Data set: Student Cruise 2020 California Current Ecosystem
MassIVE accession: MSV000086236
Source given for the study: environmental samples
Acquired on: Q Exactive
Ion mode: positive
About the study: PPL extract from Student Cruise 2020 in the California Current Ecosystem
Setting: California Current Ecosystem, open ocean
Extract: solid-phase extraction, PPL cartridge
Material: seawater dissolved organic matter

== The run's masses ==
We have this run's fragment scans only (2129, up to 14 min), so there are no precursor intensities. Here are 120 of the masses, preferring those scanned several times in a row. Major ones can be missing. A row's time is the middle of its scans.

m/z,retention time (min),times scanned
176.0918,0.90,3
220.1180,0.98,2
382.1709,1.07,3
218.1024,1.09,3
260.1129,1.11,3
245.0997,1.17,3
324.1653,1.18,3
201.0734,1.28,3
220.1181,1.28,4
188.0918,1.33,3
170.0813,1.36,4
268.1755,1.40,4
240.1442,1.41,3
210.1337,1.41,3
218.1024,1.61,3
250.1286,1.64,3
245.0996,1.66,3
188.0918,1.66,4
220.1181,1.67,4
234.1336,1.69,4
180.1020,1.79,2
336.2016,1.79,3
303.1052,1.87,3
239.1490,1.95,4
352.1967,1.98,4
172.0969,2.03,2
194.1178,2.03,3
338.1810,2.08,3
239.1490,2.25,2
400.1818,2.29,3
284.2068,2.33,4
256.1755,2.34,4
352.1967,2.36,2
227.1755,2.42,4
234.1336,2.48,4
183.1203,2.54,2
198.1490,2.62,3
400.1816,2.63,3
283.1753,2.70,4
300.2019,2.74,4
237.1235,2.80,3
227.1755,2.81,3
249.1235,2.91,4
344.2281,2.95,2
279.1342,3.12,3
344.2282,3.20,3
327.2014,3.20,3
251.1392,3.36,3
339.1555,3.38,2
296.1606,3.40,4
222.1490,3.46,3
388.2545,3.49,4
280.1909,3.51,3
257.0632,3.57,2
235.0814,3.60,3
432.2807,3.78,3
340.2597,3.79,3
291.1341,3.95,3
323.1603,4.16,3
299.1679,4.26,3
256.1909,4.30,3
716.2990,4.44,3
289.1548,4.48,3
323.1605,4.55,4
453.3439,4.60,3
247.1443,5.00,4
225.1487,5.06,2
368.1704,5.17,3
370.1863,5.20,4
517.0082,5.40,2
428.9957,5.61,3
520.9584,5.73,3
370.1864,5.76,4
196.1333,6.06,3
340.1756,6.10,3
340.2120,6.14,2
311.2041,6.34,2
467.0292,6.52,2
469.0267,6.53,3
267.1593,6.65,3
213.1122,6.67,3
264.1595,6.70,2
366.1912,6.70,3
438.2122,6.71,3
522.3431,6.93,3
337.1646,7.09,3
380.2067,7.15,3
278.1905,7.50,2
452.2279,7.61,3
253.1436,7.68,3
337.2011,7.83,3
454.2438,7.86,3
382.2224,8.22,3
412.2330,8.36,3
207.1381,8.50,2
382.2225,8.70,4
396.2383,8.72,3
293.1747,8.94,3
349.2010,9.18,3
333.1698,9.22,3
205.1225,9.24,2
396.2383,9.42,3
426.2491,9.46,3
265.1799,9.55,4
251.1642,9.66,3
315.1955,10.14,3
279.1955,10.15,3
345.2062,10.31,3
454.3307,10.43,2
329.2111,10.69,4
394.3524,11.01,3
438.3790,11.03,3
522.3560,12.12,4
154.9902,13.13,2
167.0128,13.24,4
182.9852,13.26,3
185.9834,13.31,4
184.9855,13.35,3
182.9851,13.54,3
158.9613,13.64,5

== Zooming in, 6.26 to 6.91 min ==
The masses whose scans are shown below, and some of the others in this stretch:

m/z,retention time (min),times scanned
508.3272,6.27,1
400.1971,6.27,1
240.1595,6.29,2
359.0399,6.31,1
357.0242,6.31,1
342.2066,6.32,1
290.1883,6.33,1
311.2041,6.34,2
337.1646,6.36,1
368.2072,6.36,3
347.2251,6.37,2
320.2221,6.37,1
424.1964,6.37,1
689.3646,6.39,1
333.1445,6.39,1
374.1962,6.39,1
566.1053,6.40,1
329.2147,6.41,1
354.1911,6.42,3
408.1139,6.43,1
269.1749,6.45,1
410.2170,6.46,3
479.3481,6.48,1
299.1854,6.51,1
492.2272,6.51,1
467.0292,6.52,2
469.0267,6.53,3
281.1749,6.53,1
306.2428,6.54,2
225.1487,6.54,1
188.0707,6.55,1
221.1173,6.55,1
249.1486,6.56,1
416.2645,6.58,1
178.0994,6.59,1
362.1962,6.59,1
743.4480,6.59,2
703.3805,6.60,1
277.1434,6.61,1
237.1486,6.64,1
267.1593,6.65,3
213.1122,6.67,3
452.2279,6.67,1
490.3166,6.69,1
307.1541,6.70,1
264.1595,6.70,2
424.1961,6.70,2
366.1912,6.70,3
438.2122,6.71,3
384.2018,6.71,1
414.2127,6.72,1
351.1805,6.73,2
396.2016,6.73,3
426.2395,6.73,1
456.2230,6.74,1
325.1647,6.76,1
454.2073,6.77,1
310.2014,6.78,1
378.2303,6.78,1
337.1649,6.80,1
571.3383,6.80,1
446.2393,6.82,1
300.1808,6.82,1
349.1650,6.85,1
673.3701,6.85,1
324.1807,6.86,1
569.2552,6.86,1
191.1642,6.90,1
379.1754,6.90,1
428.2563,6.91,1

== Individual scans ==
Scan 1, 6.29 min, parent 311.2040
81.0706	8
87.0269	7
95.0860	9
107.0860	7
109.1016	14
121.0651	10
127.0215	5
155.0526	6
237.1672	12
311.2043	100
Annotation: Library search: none. Formula candidates: C18H31O2S+ 0.84. If C18H31O2S+: peaks explained: 237.1672 C15H25S+, 155.0526 C8H11OS+, 127.0215 C6H7OS+, 121.0651 C8H9O+, 109.1016 C8H13+, 107.0860 C8H11+, 95.0860 C7H11+, 87.0269 C4H7S+, 81.0706 C6H9+.

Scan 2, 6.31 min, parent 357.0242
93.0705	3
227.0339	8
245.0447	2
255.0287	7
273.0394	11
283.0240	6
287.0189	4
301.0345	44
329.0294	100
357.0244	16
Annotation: Ion C17H9O9+, likely [M+H]+ of C17H8O9; structure open.
Peak assignments:
227.0339 = C13H7O4+
273.0394 = C14H9O6+ loss of C3O3
301.0345 = C15H9O7+ loss of C2O2
329.0294 = C16H9O8+ loss of CO
357.0244 = C17H9O9+ precursor

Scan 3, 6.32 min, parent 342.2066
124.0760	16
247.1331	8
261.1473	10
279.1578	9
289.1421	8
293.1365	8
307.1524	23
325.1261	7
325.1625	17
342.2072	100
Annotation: The ion is C21H28NO3+.
Peak assignments:
124.0760 = C7H10NO+
247.1331 = C15H19O3+ loss of C6H9N
342.2072 = C21H28NO3+ precursor

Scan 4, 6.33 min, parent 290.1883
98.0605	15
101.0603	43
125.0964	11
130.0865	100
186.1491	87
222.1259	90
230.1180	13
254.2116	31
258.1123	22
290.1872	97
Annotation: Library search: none. Formula candidates: C14H29NO3P+ 0.23. Losses from the precursor: HCl to 254.2116, C5H8 to 222.1259. Fragments with one fitting formula: 130.0865 C6H12NO2+, 125.0964 C8H13O+, 101.0603 C5H9O2+, 98.0605 C5H8NO+.

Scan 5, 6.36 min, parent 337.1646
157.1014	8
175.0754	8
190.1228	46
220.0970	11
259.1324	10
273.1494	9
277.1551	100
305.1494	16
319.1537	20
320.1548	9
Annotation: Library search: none. No confident formula. Fragments with one fitting formula: 157.1014 C12H13+.

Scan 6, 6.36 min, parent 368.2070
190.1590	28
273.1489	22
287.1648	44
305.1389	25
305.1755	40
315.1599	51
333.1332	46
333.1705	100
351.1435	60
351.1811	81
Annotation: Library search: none. No confident formula. Losses from the precursor: NH3 to 351.1811, H2O + NH3 to 333.1705.

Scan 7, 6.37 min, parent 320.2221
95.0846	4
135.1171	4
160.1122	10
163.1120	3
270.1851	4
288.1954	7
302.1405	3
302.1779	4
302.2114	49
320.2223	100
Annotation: Ion C19H30NO3+, likely [M+H]+ of C19H29NO3; structure open.

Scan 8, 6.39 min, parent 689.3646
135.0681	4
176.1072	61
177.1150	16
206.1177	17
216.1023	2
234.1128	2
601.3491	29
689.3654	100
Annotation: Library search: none. Formula candidates: C36H53N2O11+ 0.22.

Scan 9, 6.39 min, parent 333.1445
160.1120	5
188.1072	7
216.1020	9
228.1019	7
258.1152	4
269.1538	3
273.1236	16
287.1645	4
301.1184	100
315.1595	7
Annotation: Ion C17H21N2O5+, likely [M+H]+ of C17H20N2O5; structure open.
Peak assignments:
160.1120 = C11H14N+
188.1072 = C12H14NO+
216.1020 = C13H14NO2+
228.1019 = C14H14NO2+
273.1236 = C15H17N2O3+ loss of C2H4O2
301.1184 = C16H17N2O4+ loss of CH4O

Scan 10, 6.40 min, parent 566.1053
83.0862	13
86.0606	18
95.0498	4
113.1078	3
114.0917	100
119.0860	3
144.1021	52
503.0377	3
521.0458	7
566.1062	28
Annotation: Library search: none. No confident formula. Fragments with one fitting formula: 144.1021 C7H14NO2+, 114.0917 C6H12NO+, 86.0606 C4H8NO+, 83.0862 C6H11+.

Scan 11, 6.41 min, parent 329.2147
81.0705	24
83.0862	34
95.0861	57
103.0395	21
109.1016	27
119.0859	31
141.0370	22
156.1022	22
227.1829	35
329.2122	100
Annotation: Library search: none. No confident formula. Fragments with one fitting formula: 119.0859 C9H11+, 109.1016 C8H13+, 103.0395 C4H7O3+, 95.0861 C7H11+, 83.0862 C6H11+, 81.0705 C6H9+.

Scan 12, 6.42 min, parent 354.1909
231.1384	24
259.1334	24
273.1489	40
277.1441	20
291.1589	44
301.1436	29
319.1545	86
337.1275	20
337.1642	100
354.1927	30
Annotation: Ion C18H28NO6+, likely [M+NH4]+ of C18H24O6; structure open.
Peak assignments:
231.1384 = C15H19O2+
259.1334 = C16H19O3+
273.1489 = C17H21O3+
277.1441 = C16H21O4+ loss of C2H7NO2
301.1436 = C18H21O4+ loss of 2 H2O + NH3
319.1545 = C18H23O5+ loss of H2O + NH3
354.1927 = C18H28NO6+ precursor

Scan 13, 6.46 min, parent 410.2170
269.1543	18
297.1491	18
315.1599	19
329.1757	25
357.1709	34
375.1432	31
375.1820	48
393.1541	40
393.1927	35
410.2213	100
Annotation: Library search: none. No confident formula. Losses from the precursor: NH3 to 393.1927, H2O + NH3 to 375.1820.

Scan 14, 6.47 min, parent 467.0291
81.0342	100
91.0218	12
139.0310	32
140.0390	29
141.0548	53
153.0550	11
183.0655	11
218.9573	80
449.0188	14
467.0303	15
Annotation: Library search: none. No confident formula. Losses from the precursor: H2O to 449.0188. Fragments with one fitting formula: 153.0550 C8H9O3+, 141.0548 C7H9O3+, 81.0342 C5H5O+.

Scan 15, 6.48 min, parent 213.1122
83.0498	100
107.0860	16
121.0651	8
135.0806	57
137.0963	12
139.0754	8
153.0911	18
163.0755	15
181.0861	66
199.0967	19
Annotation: The ion is C11H17O4+.
Peak assignments:
83.0498 = C5H7O+
107.0860 = C8H11+
121.0651 = C8H9O+ loss of C3H8O3
135.0806 = C9H11O+ loss of C2H6O3
137.0963 = C9H13O+ loss of C2H4O3
139.0754 = C8H11O2+ loss of C3H6O2
153.0911 = C9H13O2+ loss of C2H4O2
163.0755 = C10H11O2+
181.0861 = C10H13O3+ loss of CH4O
199.0967 = C10H15O4+ loss of CH2

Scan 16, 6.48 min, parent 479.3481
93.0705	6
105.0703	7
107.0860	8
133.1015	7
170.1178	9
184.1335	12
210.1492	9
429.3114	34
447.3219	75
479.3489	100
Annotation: Ion C27H47N2O5+, likely [M+H]+ of C27H46N2O5; structure open.
Peak assignments:
93.0705 = C7H9+
105.0703 = C8H9+
107.0860 = C8H11+
170.1178 = C9H16NO2+
184.1335 = C10H18NO2+
210.1492 = C12H20NO2+
429.3114 = C26H41N2O3+
447.3219 = C26H43N2O4+ loss of CH4O
479.3489 = C27H47N2O5+ precursor

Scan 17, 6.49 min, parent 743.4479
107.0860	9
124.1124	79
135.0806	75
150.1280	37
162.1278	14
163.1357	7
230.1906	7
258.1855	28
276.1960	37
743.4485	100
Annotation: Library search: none. Formula candidates: C41H63N2O10+ 0.61. Top candidate: [M+H]+ of C41H62N2O10. If C41H63N2O10+: peaks explained: 276.1960 C17H26NO2+, 258.1855 C17H24NO+, 230.1906 C16H24N+, 162.1278 C11H16N+, 150.1280 C10H16N+, 135.0806 C9H11O+, 124.1124 C8H14N+, 107.0860 C8H11+.

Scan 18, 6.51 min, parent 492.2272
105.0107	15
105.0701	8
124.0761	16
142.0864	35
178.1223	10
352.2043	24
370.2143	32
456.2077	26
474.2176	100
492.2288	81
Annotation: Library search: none. Formula candidates: C31H30N3O3+ 0.18. Losses from the precursor: H2O to 474.2176, 2 H2O to 456.2077. Fragments with one fitting formula: 142.0864 C7H12NO2+, 124.0761 C7H10NO+, 105.0701 C8H9+.

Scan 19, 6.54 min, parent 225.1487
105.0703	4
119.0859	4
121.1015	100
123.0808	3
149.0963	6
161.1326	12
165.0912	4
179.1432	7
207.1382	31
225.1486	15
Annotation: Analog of 2-Methyl-3-methoxy-4-phenylbutyric acid (COC(Cc1ccccc1)C(C)C(=O)O); mass difference +16.0313, +CH4. 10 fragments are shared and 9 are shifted. Formula C13H20O3, [M+H]+. The link is tentative.
Peak assignments:
105.0703 = C8H9+
119.0859 = C9H11+
121.1015 = C9H13+
123.0808 = C8H11O+
149.0963 = C10H13O+ loss of C3H8O2
161.1326 = C12H17+ loss of CH2O2 + H2O
165.0912 = C10H13O2+ loss of C3H8O
179.1432 = C12H19O+ loss of CH2O2
207.1382 = C13H19O2+ loss of H2O
225.1486 = C13H21O3+ precursor

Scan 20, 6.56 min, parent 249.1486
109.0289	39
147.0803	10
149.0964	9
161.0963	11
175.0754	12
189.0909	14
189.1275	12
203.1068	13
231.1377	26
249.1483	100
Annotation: The ion is C15H21O3+.
Peak assignments:
109.0289 = C6H5O2+
147.0803 = C10H11O+
149.0964 = C10H13O+
161.0963 = C11H13O+ loss of C4H8O2
175.0754 = C11H11O2+ loss of C4H10O
189.0909 = C12H13O2+ loss of C3H8O
189.1275 = C13H17O+ loss of C2H4O2
203.1068 = C13H15O2+ loss of C2H6O
231.1377 = C15H19O2+ loss of H2O
249.1483 = C15H21O3+ precursor

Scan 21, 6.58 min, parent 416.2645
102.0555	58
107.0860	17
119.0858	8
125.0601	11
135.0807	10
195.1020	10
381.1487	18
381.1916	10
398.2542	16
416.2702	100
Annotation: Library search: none. No confident formula. Losses from the precursor: H2O to 398.2542. Fragments with one fitting formula: 135.0807 C9H11O+, 125.0601 C7H9O2+, 119.0858 C9H11+, 107.0860 C8H11+, 102.0555 C4H8NO2+.

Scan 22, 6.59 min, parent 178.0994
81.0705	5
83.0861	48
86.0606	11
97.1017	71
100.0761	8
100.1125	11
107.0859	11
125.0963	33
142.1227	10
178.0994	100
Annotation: Tentatively 8-chlorooctanamide, NC(=O)CCCCCCCCl (C8H16ClNO, [M+H]+). Likely class: Fatty Acyls.
Peak assignments:
81.0705 = C6H9+
83.0861 = C6H11+ loss of C2H6ClNO
86.0606 = C4H8NO+ loss of C4H9Cl
97.1017 = C7H13+ loss of CH4ClNO
100.0761 = C5H10NO+ loss of C3H7Cl
100.1125 = C6H14N+ loss of C2H3ClO
142.1227 = C8H16NO+ loss of HCl
178.0994 = C8H17ClNO+ precursor
Chance of each structure for C8H16ClNO [M+H]+:
0.64 8-chlorooctanamide, NC(=O)CCCCCCCCl
0.36 other

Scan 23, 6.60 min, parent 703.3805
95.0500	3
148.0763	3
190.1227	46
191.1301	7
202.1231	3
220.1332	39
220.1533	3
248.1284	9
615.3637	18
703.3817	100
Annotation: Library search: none. No confident formula.

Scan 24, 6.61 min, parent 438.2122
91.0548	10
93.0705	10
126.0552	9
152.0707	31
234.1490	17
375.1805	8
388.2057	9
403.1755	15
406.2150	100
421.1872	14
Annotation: The ion is C22H32NO8+.

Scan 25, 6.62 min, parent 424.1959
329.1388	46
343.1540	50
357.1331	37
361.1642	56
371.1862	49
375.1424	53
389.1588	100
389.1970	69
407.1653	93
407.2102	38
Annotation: Ion C21H30NO8+, likely [M+NH4]+ of C21H26O8; structure open.

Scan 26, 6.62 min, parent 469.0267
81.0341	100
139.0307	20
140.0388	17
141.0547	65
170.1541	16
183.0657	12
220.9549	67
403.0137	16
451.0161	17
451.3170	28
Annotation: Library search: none. No confident formula. Fragments with one fitting formula: 170.1541 C10H20NO+, 141.0547 C7H9O3+, 81.0341 C5H5O+.

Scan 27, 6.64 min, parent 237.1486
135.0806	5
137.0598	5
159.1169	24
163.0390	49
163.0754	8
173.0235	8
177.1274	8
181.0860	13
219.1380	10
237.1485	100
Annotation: The ion is C14H21O3+.
Peak assignments:
135.0806 = C9H11O+
137.0598 = C8H9O2+
159.1169 = C12H15+ loss of C2H6O3
163.0754 = C10H11O2+ loss of C4H10O
177.1274 = C12H17O+ loss of C2H4O2
181.0860 = C10H13O3+ loss of C4H8
219.1380 = C14H19O2+ loss of H2O
237.1485 = C14H21O3+ precursor

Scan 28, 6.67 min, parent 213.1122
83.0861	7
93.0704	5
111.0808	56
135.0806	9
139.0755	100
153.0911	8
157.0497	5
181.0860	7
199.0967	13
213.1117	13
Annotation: The ion is C11H17O4+.
Peak assignments:
83.0861 = C6H11+
93.0704 = C7H9+
111.0808 = C7H11O+
135.0806 = C9H11O+ loss of C2H6O3
139.0755 = C8H11O2+ loss of C3H6O2
153.0911 = C9H13O2+ loss of C2H4O2
157.0497 = C7H9O4+ loss of C4H8
181.0860 = C10H13O3+ loss of CH4O
199.0967 = C10H15O4+ loss of CH2
213.1117 = C11H17O4+ precursor

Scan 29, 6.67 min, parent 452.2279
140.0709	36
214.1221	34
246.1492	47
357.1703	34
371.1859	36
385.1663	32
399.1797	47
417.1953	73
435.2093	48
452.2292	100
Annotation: The ion is C23H34NO8+.
Peak assignments:
246.1492 = C15H20NO2+
357.1703 = C21H25O5+
371.1859 = C22H27O5+
385.1663 = C22H25O6+
452.2292 = C23H34NO8+ precursor

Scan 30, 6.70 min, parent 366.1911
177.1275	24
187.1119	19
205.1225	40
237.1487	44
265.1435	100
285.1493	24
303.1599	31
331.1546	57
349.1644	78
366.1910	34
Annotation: Ion C19H28NO6+, likely [M+NH4]+ of C19H24O6; structure open.
Peak assignments:
177.1275 = C12H17O+
187.1119 = C13H15O+
205.1225 = C13H17O2+
237.1487 = C14H21O3+
265.1435 = C15H21O4+
285.1493 = C18H21O3+
303.1599 = C18H23O4+ loss of CH5NO2
331.1546 = C19H23O5+ loss of H2O + NH3
366.1910 = C19H28NO6+ precursor

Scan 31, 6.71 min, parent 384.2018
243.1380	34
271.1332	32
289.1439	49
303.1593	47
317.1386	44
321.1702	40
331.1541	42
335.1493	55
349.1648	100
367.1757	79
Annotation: Ion C19H30NO7+, likely [M+NH4]+ of C19H26O7; structure open.
Peak assignments:
243.1380 = C16H19O2+
271.1332 = C17H19O3+
289.1439 = C17H21O4+
303.1593 = C18H23O4+
317.1386 = C18H21O5+
321.1702 = C18H25O5+ loss of CH5NO2
331.1541 = C19H23O5+ loss of 2 H2O + NH3
335.1493 = C18H23O6+
349.1648 = C19H25O6+ loss of H2O + NH3
367.1757 = C19H27O7+ loss of NH3

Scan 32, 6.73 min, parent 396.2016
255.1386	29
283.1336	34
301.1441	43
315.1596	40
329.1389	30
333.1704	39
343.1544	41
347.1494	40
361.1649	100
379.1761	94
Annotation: Ion C20H30NO7+, likely [M+NH4]+ of C20H26O7; structure open.
Peak assignments:
255.1386 = C17H19O2+
283.1336 = C18H19O3+
301.1441 = C18H21O4+
315.1596 = C19H23O4+
329.1389 = C19H21O5+
333.1704 = C19H25O5+ loss of CH5NO2
343.1544 = C20H23O5+ loss of 2 H2O + NH3
347.1494 = C19H23O6+
361.1649 = C20H25O6+ loss of H2O + NH3
379.1761 = C20H27O7+ loss of NH3

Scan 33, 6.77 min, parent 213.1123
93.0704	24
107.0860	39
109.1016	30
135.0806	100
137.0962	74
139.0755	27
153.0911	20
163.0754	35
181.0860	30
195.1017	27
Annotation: The ion is C11H17O4+.
Peak assignments:
93.0704 = C7H9+
107.0860 = C8H11+
109.1016 = C8H13+
135.0806 = C9H11O+ loss of C2H6O3
137.0962 = C9H13O+ loss of C2H4O3
139.0755 = C8H11O2+ loss of C3H6O2
153.0911 = C9H13O2+ loss of C2H4O2
163.0754 = C10H11O2+
181.0860 = C10H13O3+ loss of CH4O
195.1017 = C11H15O3+ loss of H2O

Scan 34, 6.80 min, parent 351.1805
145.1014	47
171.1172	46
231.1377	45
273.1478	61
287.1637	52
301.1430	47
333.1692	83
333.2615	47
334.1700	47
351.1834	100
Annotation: Ion C19H27O6+, likely [M+H]+ of C19H26O6; structure open.
Peak assignments:
171.1172 = C13H15+
231.1377 = C15H19O2+
351.1834 = C19H27O6+ precursor

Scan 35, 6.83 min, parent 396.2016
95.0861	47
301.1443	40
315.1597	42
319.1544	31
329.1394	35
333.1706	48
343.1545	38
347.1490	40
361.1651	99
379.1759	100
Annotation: Ion C20H30NO7+, likely [M+NH4]+ of C20H26O7; structure open.
Peak assignments:
95.0861 = C7H11+
301.1443 = C18H21O4+
315.1597 = C19H23O4+
319.1544 = C18H23O5+ loss of C2H7NO2
329.1394 = C19H21O5+
333.1706 = C19H25O5+ loss of CH5NO2
343.1545 = C20H23O5+ loss of 2 H2O + NH3
347.1490 = C19H23O6+
361.1651 = C20H25O6+ loss of H2O + NH3
379.1759 = C20H27O7+ loss of NH3

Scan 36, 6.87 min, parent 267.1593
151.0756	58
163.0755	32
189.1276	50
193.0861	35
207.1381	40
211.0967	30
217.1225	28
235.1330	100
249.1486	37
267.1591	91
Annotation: The ion is C15H23O4+.
Peak assignments:
151.0756 = C9H11O2+
163.0755 = C10H11O2+
189.1276 = C13H17O+ loss of C2H6O3
193.0861 = C11H13O3+ loss of C4H10O
207.1381 = C13H19O2+ loss of C2H4O2
211.0967 = C11H15O4+ loss of C4H8
217.1225 = C14H17O2+
235.1330 = C14H19O3+ loss of CH4O
249.1486 = C15H21O3+ loss of H2O
267.1591 = C15H23O4+ precursor

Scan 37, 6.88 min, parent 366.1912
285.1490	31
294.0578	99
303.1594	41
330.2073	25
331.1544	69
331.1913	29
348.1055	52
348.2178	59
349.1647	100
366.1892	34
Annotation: Ion C19H28NO6+, likely [M+NH4]+ of C19H24O6; structure open.
Peak assignments:
285.1490 = C18H21O3+
303.1594 = C18H23O4+ loss of CH5NO2
331.1544 = C19H23O5+ loss of H2O + NH3
349.1647 = C19H25O6+ loss of NH3
366.1892 = C19H28NO6+ precursor

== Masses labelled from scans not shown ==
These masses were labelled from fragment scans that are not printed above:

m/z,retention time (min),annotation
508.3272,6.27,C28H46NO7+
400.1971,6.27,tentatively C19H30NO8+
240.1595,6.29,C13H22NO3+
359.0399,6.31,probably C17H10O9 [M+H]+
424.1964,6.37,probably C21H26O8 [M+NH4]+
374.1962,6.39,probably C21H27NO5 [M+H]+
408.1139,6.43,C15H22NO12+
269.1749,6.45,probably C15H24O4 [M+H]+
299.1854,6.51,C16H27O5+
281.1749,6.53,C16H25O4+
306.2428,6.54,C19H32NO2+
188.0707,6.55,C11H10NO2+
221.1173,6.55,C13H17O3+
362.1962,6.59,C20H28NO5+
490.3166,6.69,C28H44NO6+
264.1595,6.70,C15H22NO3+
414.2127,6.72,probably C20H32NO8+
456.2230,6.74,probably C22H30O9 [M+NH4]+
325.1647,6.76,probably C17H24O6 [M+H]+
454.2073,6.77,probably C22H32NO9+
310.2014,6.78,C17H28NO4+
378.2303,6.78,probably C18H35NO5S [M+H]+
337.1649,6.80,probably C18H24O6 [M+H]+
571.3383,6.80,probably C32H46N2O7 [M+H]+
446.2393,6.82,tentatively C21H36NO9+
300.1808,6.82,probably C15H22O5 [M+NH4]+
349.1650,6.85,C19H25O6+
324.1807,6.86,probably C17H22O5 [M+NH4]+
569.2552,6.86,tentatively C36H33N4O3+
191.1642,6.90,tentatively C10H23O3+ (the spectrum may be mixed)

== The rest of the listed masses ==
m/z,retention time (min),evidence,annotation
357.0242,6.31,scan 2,probably C17H8O9 [M+H]+
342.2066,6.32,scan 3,C21H28NO3+
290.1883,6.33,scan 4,not assigned
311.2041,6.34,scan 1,not assigned
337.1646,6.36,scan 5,not assigned
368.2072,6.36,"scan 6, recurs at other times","not assigned (perhaps background, or a peak's tail)"
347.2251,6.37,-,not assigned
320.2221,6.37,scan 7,probably C19H29NO3 [M+H]+
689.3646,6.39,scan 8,not assigned
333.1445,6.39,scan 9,probably C17H20N2O5 [M+H]+
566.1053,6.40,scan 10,not assigned
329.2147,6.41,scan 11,not assigned
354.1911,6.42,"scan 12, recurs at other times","probably C18H24O6 [M+NH4]+ (perhaps background, or a peak's tail)"
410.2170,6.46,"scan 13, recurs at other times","not assigned (perhaps background, or a peak's tail)"
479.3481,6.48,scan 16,probably C27H46N2O5 [M+H]+
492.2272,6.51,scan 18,not assigned
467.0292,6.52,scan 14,not assigned
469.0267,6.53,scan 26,not assigned
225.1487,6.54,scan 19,probably C13H20O3 [M+H]+
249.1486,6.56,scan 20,C15H21O3+
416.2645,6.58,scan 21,not assigned
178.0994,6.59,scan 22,"tentatively 8-chlorooctanamide, C8H16ClNO [M+H]+"
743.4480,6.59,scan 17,not assigned
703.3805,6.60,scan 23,not assigned
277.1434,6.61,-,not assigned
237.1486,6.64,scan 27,C14H21O3+
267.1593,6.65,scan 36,C15H23O4+
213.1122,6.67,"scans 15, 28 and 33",C11H17O4+
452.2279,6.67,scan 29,C23H34NO8+
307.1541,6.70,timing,probably [M+H-H2O]+ of the molecule that gives 325.1647 (C17H24O6)
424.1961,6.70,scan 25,probably C21H26O8 [M+NH4]+
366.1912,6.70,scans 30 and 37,probably C19H24O6 [M+NH4]+
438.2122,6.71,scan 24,probably C22H32NO8+
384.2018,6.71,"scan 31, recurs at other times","probably C19H26O7 [M+NH4]+ (perhaps background, or a peak's tail)"
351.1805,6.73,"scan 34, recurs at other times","probably C19H26O6 [M+H]+ (perhaps background, or a peak's tail)"
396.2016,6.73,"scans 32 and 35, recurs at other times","probably C20H26O7 [M+NH4]+ (perhaps background, or a peak's tail)"
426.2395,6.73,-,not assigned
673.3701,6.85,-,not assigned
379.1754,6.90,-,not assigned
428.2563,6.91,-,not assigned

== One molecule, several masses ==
- At 6.76 min, 2 masses probably come from one molecule, C17H24O6: 325.1647 [M+H]+ and 307.1541 [M+H-H2O]+.